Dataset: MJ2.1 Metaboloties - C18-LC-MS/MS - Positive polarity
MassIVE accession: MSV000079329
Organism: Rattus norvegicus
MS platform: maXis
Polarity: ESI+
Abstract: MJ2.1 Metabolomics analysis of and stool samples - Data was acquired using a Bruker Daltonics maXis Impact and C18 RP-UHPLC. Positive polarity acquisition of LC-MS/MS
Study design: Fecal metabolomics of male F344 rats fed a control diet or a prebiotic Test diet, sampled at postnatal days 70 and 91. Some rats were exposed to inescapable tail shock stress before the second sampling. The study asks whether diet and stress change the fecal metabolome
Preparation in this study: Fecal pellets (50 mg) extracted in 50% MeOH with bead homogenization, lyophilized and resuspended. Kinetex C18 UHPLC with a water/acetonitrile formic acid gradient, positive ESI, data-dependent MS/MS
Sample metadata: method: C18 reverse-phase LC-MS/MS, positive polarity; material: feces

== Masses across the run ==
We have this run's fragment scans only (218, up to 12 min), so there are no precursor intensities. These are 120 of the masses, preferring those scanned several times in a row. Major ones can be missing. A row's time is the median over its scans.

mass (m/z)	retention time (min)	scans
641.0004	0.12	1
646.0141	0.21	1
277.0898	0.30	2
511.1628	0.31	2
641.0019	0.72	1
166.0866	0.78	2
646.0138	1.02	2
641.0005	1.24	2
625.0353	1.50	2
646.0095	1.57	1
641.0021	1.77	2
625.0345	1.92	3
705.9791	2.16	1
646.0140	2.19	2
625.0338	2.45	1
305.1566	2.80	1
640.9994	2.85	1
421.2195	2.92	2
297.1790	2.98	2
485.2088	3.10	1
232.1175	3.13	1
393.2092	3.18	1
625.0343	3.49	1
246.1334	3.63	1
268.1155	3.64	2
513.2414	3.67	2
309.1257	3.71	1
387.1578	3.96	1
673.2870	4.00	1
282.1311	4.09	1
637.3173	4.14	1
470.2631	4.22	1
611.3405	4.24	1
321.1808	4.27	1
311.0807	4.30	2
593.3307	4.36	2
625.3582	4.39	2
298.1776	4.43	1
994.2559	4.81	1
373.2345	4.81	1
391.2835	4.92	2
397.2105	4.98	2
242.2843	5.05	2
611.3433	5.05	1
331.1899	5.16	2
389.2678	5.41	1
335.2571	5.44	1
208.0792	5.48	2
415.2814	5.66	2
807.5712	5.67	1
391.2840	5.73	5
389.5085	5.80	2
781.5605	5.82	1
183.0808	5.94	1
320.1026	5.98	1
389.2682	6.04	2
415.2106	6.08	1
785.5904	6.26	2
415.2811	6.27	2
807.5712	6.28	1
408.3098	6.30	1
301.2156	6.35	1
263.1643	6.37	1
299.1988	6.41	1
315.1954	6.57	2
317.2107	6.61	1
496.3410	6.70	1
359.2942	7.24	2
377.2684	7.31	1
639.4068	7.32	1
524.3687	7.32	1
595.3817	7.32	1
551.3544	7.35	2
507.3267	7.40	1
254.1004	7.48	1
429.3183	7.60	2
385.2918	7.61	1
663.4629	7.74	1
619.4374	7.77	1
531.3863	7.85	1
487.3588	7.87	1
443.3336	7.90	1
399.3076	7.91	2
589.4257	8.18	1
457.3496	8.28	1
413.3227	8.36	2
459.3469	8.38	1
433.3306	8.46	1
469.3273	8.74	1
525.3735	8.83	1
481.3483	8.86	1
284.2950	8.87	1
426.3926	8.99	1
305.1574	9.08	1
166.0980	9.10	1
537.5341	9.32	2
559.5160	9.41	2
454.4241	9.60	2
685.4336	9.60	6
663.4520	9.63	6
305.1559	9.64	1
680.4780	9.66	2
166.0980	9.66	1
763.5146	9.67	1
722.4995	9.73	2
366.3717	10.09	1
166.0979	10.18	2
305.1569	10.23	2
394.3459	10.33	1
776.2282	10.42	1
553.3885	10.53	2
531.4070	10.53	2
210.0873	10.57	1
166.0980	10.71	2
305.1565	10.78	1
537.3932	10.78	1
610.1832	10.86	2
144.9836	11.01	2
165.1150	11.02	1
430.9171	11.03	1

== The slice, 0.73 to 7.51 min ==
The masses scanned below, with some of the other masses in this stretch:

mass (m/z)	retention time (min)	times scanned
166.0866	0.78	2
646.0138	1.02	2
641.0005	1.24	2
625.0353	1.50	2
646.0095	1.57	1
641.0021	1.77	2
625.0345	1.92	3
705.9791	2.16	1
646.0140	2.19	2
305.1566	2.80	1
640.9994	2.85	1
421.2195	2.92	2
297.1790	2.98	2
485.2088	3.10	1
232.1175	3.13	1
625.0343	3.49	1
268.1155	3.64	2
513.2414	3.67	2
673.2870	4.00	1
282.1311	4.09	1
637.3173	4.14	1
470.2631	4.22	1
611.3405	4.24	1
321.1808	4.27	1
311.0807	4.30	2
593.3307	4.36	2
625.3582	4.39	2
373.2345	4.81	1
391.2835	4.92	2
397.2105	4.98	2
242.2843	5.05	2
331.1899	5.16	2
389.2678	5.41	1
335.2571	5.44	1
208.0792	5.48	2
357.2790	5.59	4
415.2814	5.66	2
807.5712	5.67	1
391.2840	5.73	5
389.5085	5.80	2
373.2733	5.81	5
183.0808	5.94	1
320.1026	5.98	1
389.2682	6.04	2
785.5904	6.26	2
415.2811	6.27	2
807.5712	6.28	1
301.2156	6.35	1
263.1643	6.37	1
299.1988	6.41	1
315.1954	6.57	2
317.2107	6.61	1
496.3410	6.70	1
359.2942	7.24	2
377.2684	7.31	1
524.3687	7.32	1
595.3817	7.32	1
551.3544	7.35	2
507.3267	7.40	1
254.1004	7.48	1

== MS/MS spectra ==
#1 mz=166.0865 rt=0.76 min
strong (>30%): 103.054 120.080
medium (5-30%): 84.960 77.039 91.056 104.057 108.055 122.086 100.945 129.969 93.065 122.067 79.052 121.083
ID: C9H12NO2+; most likely C9H11NO2 as [M+H]+. No structure assigned. This scan alone may not settle the call.
Fragment ions:
- 77.039 = C6H5+
- 103.054 = C8H7+
- 120.080 = C8H10N+
Chance of each structure for C9H11NO2 [M+H]+:
- 0.21 Phenylalanine, NC(Cc1ccccc1)C(=O)O
- 0.79 not listed

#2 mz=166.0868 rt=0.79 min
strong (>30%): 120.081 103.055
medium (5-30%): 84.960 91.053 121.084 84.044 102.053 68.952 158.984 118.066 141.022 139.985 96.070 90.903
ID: C9H12NO2+; most likely C9H11NO2 as [M+H]+. No structure assigned. This scan alone may not settle the call.
Fragment ions:
- 84.044 = C4H6NO+
- 103.055 = C8H7+
- 118.066 = C8H8N+
- 120.081 = C8H10N+
Chance of each structure for C9H11NO2 [M+H]+:
- 0.19 Phenylalanine, NC(Cc1ccccc1)C(=O)O
- 0.81 not listed

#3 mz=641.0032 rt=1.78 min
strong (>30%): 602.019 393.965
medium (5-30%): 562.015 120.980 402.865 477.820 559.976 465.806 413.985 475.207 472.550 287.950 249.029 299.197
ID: Reads as inorganic or metal-containing ion.

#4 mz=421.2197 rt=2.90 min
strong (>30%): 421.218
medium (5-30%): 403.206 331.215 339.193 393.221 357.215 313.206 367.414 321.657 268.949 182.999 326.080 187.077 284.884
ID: Tentative composition C21H34NaO7+. This scan alone may not settle the call.

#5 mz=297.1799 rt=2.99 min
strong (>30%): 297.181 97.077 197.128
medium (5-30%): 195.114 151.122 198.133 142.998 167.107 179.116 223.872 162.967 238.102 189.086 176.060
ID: Tentative composition C15H25N2O4+. This scan alone may not settle the call.

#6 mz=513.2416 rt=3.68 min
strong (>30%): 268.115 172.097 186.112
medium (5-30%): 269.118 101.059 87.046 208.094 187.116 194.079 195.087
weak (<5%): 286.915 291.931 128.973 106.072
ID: Tentative composition C22H38N2NaO10+.
Fragment ions:
- 101.059 = C5H9O2+
- 172.097 = C8H14NO3+
- 186.112 = C9H16NO3+
- 194.079 = C8H13NNaO3+
- 195.087 = C7H15O6+
- 208.094 = C9H15NNaO3+
- 268.115 = C11H19NNaO5+

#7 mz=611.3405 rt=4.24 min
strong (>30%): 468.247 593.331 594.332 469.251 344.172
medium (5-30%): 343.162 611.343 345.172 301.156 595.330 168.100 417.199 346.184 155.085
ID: C33H47N4O7+; most likely C33H46N4O7 as [M+H]+. No structure assigned. Likely class: Tetrapyrroles and derivatives.
Fragment ions:
- 155.085 = C12H11+
- 168.100 = C7H12N4O+•
- 301.156 = C17H21N2O3+
- 344.172 = C16H26NO7+
- 345.172 = C21H21N4O+
- 346.184 = C14H26N4O6+•
- 468.247 = C26H34N3O5+
- 593.331 = C33H45N4O6+
- 611.343 = C33H47N4O7+ (precursor)
Chance of each structure for C33H46N4O7 [M+H]+:
- 0.06 CCC1C(C=C2NC(Cc3[nH]c(CC4NC(=O)C(C(C)O)=C4C)c(C)c3CCC(=O)O)=C(CCC(=O)O)C2C)NC(=O)C1C
- 0.06 CC=C1C(O)NC(Cc2[nH]c(C=c3[nH]c(=C(O)C4NC(=O)C(C)C4CC)c(C)c3CCC(=O)O)c(CCC(=O)O)c2C)C1C
- 0.88 not listed

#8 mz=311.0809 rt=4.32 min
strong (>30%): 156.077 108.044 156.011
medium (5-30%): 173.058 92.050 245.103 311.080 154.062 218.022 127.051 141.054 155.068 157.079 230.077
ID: Likely Sulfadimethoxine, COc1cc(NS(=O)(=O)c2ccc(N)cc2)nc(OC)n1 (C12H14N4O4S, [M+H]+). Likely class: Benzene and substituted derivatives.
Fragment ions:
- 92.050 = C6H6N+
- 108.044 = C6H6NO+
- 127.051 = C5H7N2O2+
- 141.054 = C7H9O3+
- 154.062 = C6H8N3O2+
- 156.011 = C6H6NO2S+
- 156.077 = C6H10N3O2+
- 173.058 = C9H7N3O+•
- 218.022 = C6H8N3O4S+
- 245.103 = C12H13N4O2+
- 311.080 = C12H15N4O4S+ (precursor)
Chance of each structure for C12H14N4O4S [M+H]+:
- 0.77 Sulfadimethoxine, COc1cc(NS(=O)(=O)c2ccc(N)cc2)nc(OC)n1
- 0.09 sulphamoprine, COc1cc(OC)nc(NS(=O)(=O)c2ccc(N)cc2)n1
- 0.05 Sulfadoxine, COc1ncnc(NS(=O)(=O)c2ccc(N)cc2)c1OC
- 0.09 not listed

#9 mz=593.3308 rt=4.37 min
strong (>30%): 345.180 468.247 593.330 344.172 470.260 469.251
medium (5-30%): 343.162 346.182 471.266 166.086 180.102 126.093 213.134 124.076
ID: C33H45N4O6+; most likely C33H44N4O6 as [M+H]+. No structure assigned. Likely class: Tetrapyrroles and derivatives.
Fragment ions:
- 124.076 = C7H10NO+
- 166.086 = C9H12NO2+
- 180.102 = C10H14NO2+
- 213.134 = C9H17N4O2+
- 343.162 = C14H23N4O6+
- 344.172 = C19H24N2O4+•
- 345.180 = C19H25N2O4+
- 468.247 = C26H34N3O5+
Chance of each structure for C33H44N4O6 [M+H]+:
- 0.12 CCC1=C(C)C(=O)NC1CC1=NC(=Cc2[nH]c(CC3NC(=O)C(CC)C3C)c(C)c2CCC(=O)O)C(CCC(=O)O)=C1C (in silico)
- 0.04 CCC=C(C)C(Cc1[nH]c(C=C2N=C(CC3NC(=O)C(C)=C3CC)C(C)=C2CCC(=O)O)c(CCC(=O)O)c1C)NC=O
- 0.84 not listed

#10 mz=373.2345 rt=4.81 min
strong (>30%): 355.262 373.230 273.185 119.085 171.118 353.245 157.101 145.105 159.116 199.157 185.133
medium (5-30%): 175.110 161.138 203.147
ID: Low-mass fragments fit 157.101 C12H13+, 119.085 C9H11+.

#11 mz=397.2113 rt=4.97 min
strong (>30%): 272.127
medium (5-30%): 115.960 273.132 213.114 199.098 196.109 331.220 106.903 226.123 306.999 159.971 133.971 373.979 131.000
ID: C23H29N2O4+; most likely C23H28N2O4 as [M+H]+. No structure assigned.
Fragment ions:
- 226.123 = C15H16NO+
- 272.127 = C16H18NO3+

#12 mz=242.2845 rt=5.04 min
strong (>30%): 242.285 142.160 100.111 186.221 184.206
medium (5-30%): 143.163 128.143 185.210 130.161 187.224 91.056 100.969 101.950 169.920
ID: [M]+ of C16H36N; best candidate, uncertain: Tetrabutylammonium, CCCC[N+](CCCC)(CCCC)CCCC. Likely class: Organonitrogen compounds. This scan alone may not settle the call.
Fragment ions:
- 100.111 = C6H14N+
- 128.143 = C8H18N+
- 142.160 = C9H20N+
- 184.206 = C12H26N+
- 186.221 = C12H28N+
- 242.285 = C16H36N+ (precursor)
Chance of each structure:
- 0.54 Tetrabutylammonium, CCCC[N+](CCCC)(CCCC)CCCC as [M]+
- 0.09 dibutyl-ethyl-hexylazanium, CCCCCC[N+](CC)(CCCC)CCCC as [M]+
- 0.06 Hexadecylamine, CCCCCCCCCCCCCCCCN as [M+H]+
- 0.06 tributyl(2-methylpropyl)azanium, CCCC[N+](CCCC)(CCCC)CC(C)C as [M]+
- 0.04 dibutyl-bis(2-methylpropyl)azanium, CCCC[N+](CCCC)(CC(C)C)CC(C)C as [M]+
- 0.21 not listed

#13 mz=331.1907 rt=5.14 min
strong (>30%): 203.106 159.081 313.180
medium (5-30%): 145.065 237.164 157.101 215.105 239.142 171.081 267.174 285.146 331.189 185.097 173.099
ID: Likely 15-Hydroxy-7-oxodehydroabietic acid, CC(C)(O)c1ccc2c(c1)C(=O)CC1C(C)(C(=O)O)CCCC21C or a close isomer (C20H26O4, [M+H]+). Likely class: Prenol lipids.
Fragment ions:
- 145.065 = C10H9O+
- 157.101 = C12H13+
- 159.081 = C11H11O+
- 171.081 = C12H11O+
- 185.097 = C13H13O+
- 203.106 = C13H15O2+
- 237.164 = C18H21+
- 239.142 = C17H19O+
- 267.174 = C19H23O+
- 313.180 = C20H25O3+
- 331.189 = C20H27O4+ (precursor)
Chance of each structure for C20H26O4 [M+H]+:
- 0.45 15-Hydroxy-7-oxodehydroabietic acid, CC(C)(O)c1ccc2c(c1)C(=O)CC1C(C)(C(=O)O)CCCC21C
- 0.03 CC(CO)c1ccc2c(c1)C(=O)CC1C(C)(C(=O)O)CCCC21C (in silico)
- 0.52 not listed

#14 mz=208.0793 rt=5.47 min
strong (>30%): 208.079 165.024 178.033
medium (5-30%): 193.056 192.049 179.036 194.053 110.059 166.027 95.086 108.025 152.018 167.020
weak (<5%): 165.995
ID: C11H14NOS+; most likely C11H13NOS as [M+H]+. No structure assigned. This scan alone may not settle the call.
Fragment ions:
- 95.086 = C7H11+
- 110.059 = C6H8NO+
- 165.024 = C8H7NOS+•
- 192.049 = C10H10NOS+
- 193.056 = C10H11NOS+•
- 208.079 = C11H14NOS+ (precursor)

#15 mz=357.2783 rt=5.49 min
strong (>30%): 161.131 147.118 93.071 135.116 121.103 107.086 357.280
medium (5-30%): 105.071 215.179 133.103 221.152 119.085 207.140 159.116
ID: Ion formula C24H37O2+; adduct and structure open.

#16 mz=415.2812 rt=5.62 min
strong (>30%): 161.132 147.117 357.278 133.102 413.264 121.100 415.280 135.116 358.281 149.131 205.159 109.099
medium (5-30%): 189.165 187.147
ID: Level 3: C24H40O4 | [M+Na]+ | Hyodeoxycholic acid or isomer | CC(CCC(=O)O)C1CCC2C3CC(O)C4CC(O)CCC4(C)C3CCC12C Alternative with the same formula: CC(CCC(=O)O)C1CCC2C3CCC4C(O)C(O)CCC4(C)C3CCC12C. Compound class: Lipids and lipid-like molecules > Steroids and steroid derivatives.
Fragment ions:
- 121.100 = C9H13+
- 133.102 = C10H13+
- 135.116 = C10H15+
- 147.117 = C11H15+
- 161.132 = C12H17+
- 189.165 = C14H21+
- 205.159 = C14H21O+
- 415.280 = C24H40NaO4+ (precursor)

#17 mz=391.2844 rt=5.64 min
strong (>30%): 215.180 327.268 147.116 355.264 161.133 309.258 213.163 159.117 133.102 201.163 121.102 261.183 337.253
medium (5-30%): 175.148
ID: Level 2: 12-Ketolithocholic acid | C24H38O4 | [M+H]+ | CC(CCC(=O)O)C1CCC2C3CCC4CC(O)CCC4(C)C3CC(=O)C12C. (Lipids and lipid-like molecules / Steroids and steroid derivatives).
Fragment ions:
- 133.102 = C10H13+
- 147.116 = C11H15+
- 159.117 = C12H15+
- 161.133 = C12H17+
- 175.148 = C13H19+
- 201.163 = C15H21+
- 213.163 = C16H21+
- 215.180 = C16H23+
- 309.258 = C23H33+
- 327.268 = C23H35O+
- 337.253 = C24H33O+
- 355.264 = C24H35O2+

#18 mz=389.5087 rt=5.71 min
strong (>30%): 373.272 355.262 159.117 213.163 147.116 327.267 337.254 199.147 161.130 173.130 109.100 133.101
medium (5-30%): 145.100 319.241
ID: Low-mass fragments fit 159.117 C12H15+, 147.116 C11H15+, 133.101 C10H13+, 109.100 C8H13+.

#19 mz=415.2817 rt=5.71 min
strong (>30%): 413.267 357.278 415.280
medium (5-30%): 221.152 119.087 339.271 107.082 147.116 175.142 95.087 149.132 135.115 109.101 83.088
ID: Tentative composition C24H40NaO4+.

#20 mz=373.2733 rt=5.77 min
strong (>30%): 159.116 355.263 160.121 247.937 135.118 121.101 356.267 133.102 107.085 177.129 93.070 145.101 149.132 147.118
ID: Comes out with scan 17, and together they fit one molecule, C24H38O4, as [M+H]+ there and [M+H-H2O]+ here. So this ion is probably C24H37O3+.

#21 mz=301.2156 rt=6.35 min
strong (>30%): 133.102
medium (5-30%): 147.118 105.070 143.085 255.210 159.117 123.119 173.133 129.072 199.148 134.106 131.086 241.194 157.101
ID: Ion formula C20H29O2+; adduct and structure open. Likely class: Prenol lipids.
Fragment ions:
- 105.070 = C8H9+
- 131.086 = C10H11+
- 133.102 = C10H13+
- 143.085 = C11H11+
- 157.101 = C12H13+
- 159.117 = C12H15+
- 173.133 = C13H17+
- 199.148 = C15H19+
- 241.194 = C18H25+
- 255.210 = C19H27+

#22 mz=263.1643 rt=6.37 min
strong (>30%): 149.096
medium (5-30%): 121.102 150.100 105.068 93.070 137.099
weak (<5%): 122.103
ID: Ion formula C16H23O3+; adduct and structure open.
Fragment ions:
- 93.070 = C7H9+
- 121.102 = C9H13+
- 149.096 = C10H13O+
Chance of each structure for C16H22O3 [M+H]+:
- 0.15 CC(=CCc1c(O)cc(C)c(C)c1C)CCC(=O)O
- 0.85 not listed

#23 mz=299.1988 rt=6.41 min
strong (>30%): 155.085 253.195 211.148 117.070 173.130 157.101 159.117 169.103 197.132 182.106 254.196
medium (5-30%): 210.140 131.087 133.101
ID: Level 4: C20H27O2+.
Fragment ions:
- 117.070 = C9H9+
- 133.101 = C10H13+
- 155.085 = C12H11+
- 157.101 = C12H13+
- 159.117 = C12H15+
- 197.132 = C15H17+
- 210.140 = C16H18+•
- 211.148 = C16H19+
- 253.195 = C19H25+

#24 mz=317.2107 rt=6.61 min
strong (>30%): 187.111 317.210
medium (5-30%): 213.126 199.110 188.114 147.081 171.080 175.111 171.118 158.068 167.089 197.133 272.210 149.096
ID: C20H29O3+; most likely C20H28O3 as [M+H]+. No structure assigned.
Fragment ions:
- 147.081 = C10H11O+
- 149.096 = C10H13O+
- 171.080 = C12H11O+
- 171.118 = C13H15+
- 175.111 = C12H15O+
- 187.111 = C13H15O+
- 197.133 = C15H17+
- 317.210 = C20H29O3+ (precursor)

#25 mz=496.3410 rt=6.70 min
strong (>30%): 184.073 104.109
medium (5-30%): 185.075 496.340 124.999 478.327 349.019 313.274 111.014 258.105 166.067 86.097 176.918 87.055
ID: Ion formula C24H51NO7P+; adduct and structure open. Likely class: Glycerophospholipids.
Fragment ions:
- 86.097 = C5H12N+
- 184.073 = C5H15NO4P+
- 313.274 = C19H37O3+
- 496.340 = C24H51NO7P+ (precursor)

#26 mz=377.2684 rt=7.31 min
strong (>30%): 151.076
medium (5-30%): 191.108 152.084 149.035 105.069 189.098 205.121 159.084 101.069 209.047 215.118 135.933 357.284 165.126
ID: Ion formula C23H37O4+; adduct and structure open.
Fragment ions:
- 105.069 = C8H9+
- 151.076 = C9H11O2+
- 152.084 = C9H12O2+•
- 191.108 = C12H15O2+
Chance of each structure for C23H36O4 [M+H]+:
- 0.15 3-decyl-4-[2-(3,4-dimethoxyphenyl)ethyl]oxetan-2-one, CCCCCCCCCCC1C(=O)OC1CCc1ccc(OC)c(OC)c1
- 0.08 9'-Carboxy-gamma-chromanol, Cc1c(O)cc2c(c1C)OC(C)(CCCC(C)CCCC(C)C(=O)O)CC2
- 0.77 not listed

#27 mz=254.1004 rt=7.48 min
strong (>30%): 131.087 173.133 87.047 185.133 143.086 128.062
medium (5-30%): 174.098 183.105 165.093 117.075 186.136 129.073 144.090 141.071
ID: Low-mass fragments fit 143.086 C11H11+.

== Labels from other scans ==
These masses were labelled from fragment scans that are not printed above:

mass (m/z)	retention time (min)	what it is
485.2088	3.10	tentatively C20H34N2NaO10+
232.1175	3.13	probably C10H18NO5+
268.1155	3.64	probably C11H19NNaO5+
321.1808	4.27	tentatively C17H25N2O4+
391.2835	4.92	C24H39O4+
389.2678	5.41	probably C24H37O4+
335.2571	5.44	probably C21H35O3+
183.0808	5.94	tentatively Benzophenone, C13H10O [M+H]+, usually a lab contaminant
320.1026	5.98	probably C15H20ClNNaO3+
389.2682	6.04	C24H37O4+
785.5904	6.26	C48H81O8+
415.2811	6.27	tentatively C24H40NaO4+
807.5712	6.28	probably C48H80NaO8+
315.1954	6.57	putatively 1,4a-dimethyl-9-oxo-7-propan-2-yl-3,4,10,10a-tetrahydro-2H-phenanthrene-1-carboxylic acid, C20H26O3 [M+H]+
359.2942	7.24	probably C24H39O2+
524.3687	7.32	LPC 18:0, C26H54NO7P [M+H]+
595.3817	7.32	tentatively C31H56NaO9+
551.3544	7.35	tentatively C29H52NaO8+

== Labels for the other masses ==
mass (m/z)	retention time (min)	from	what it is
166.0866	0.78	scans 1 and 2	probably C9H11NO2 [M+H]+
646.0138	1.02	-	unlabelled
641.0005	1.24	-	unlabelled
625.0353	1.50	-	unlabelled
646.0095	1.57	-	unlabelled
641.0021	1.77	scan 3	probably an inorganic or metal-containing ion
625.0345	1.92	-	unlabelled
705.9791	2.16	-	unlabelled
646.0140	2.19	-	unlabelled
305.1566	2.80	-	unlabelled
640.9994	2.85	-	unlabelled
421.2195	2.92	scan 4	tentatively C21H34NaO7+
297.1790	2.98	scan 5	tentatively C15H25N2O4+
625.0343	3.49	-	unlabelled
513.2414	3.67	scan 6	tentatively C22H38N2NaO10+
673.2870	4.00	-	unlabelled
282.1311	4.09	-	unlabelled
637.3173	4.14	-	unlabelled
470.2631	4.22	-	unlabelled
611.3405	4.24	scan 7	probably C33H46N4O7 [M+H]+
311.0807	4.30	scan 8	likely Sulfadimethoxine, C12H14N4O4S [M+H]+, often an added standard
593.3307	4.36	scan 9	probably C33H44N4O6 [M+H]+
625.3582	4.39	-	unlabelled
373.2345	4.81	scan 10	unlabelled
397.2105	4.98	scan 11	probably C23H28N2O4 [M+H]+
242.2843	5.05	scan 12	tentatively Tetrabutylammonium, C16H36N [M]+, usually a lab contaminant
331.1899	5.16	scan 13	likely 15-Hydroxy-7-oxodehydroabietic acid or an isomer, C20H26O4 [M+H]+
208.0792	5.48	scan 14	probably C11H13NOS [M+H]+
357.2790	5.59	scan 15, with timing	probably [M+H-2H2O]+ of the molecule that gives 415.2814 (tentatively Hyodeoxycholic acid or an isomer)
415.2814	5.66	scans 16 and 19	tentatively Hyodeoxycholic acid or an isomer, C24H40O4 [M+Na]+
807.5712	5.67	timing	probably [2M+Na]+ of the molecule that gives 415.2814 (tentatively Hyodeoxycholic acid or an isomer)
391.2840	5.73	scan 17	putatively 12-Ketolithocholic acid, C24H38O4 [M+H]+
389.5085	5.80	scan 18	unlabelled
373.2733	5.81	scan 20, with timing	probably [M+H-H2O]+ of the molecule that gives 391.2840 (putatively 12-Ketolithocholic acid)
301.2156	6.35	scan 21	C20H29O2+
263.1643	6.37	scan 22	C16H23O3+
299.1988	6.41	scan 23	C20H27O2+
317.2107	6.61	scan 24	probably C20H28O3 [M+H]+
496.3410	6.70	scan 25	C24H51NO7P+
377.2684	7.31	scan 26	C23H37O4+
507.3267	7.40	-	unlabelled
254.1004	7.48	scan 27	unlabelled

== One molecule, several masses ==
- At 5.66 min, 3 masses probably come from one molecule, tentatively Hyodeoxycholic acid or an isomer (C24H40O4): 415.2814 [M+Na]+, 357.2790 [M+H-2H2O]+ and 807.5712 [2M+Na]+.
- At 5.73 min, 2 masses probably come from one molecule, putatively 12-Ketolithocholic acid (C24H38O4): 391.2840 [M+H]+ and 373.2733 [M+H-H2O]+.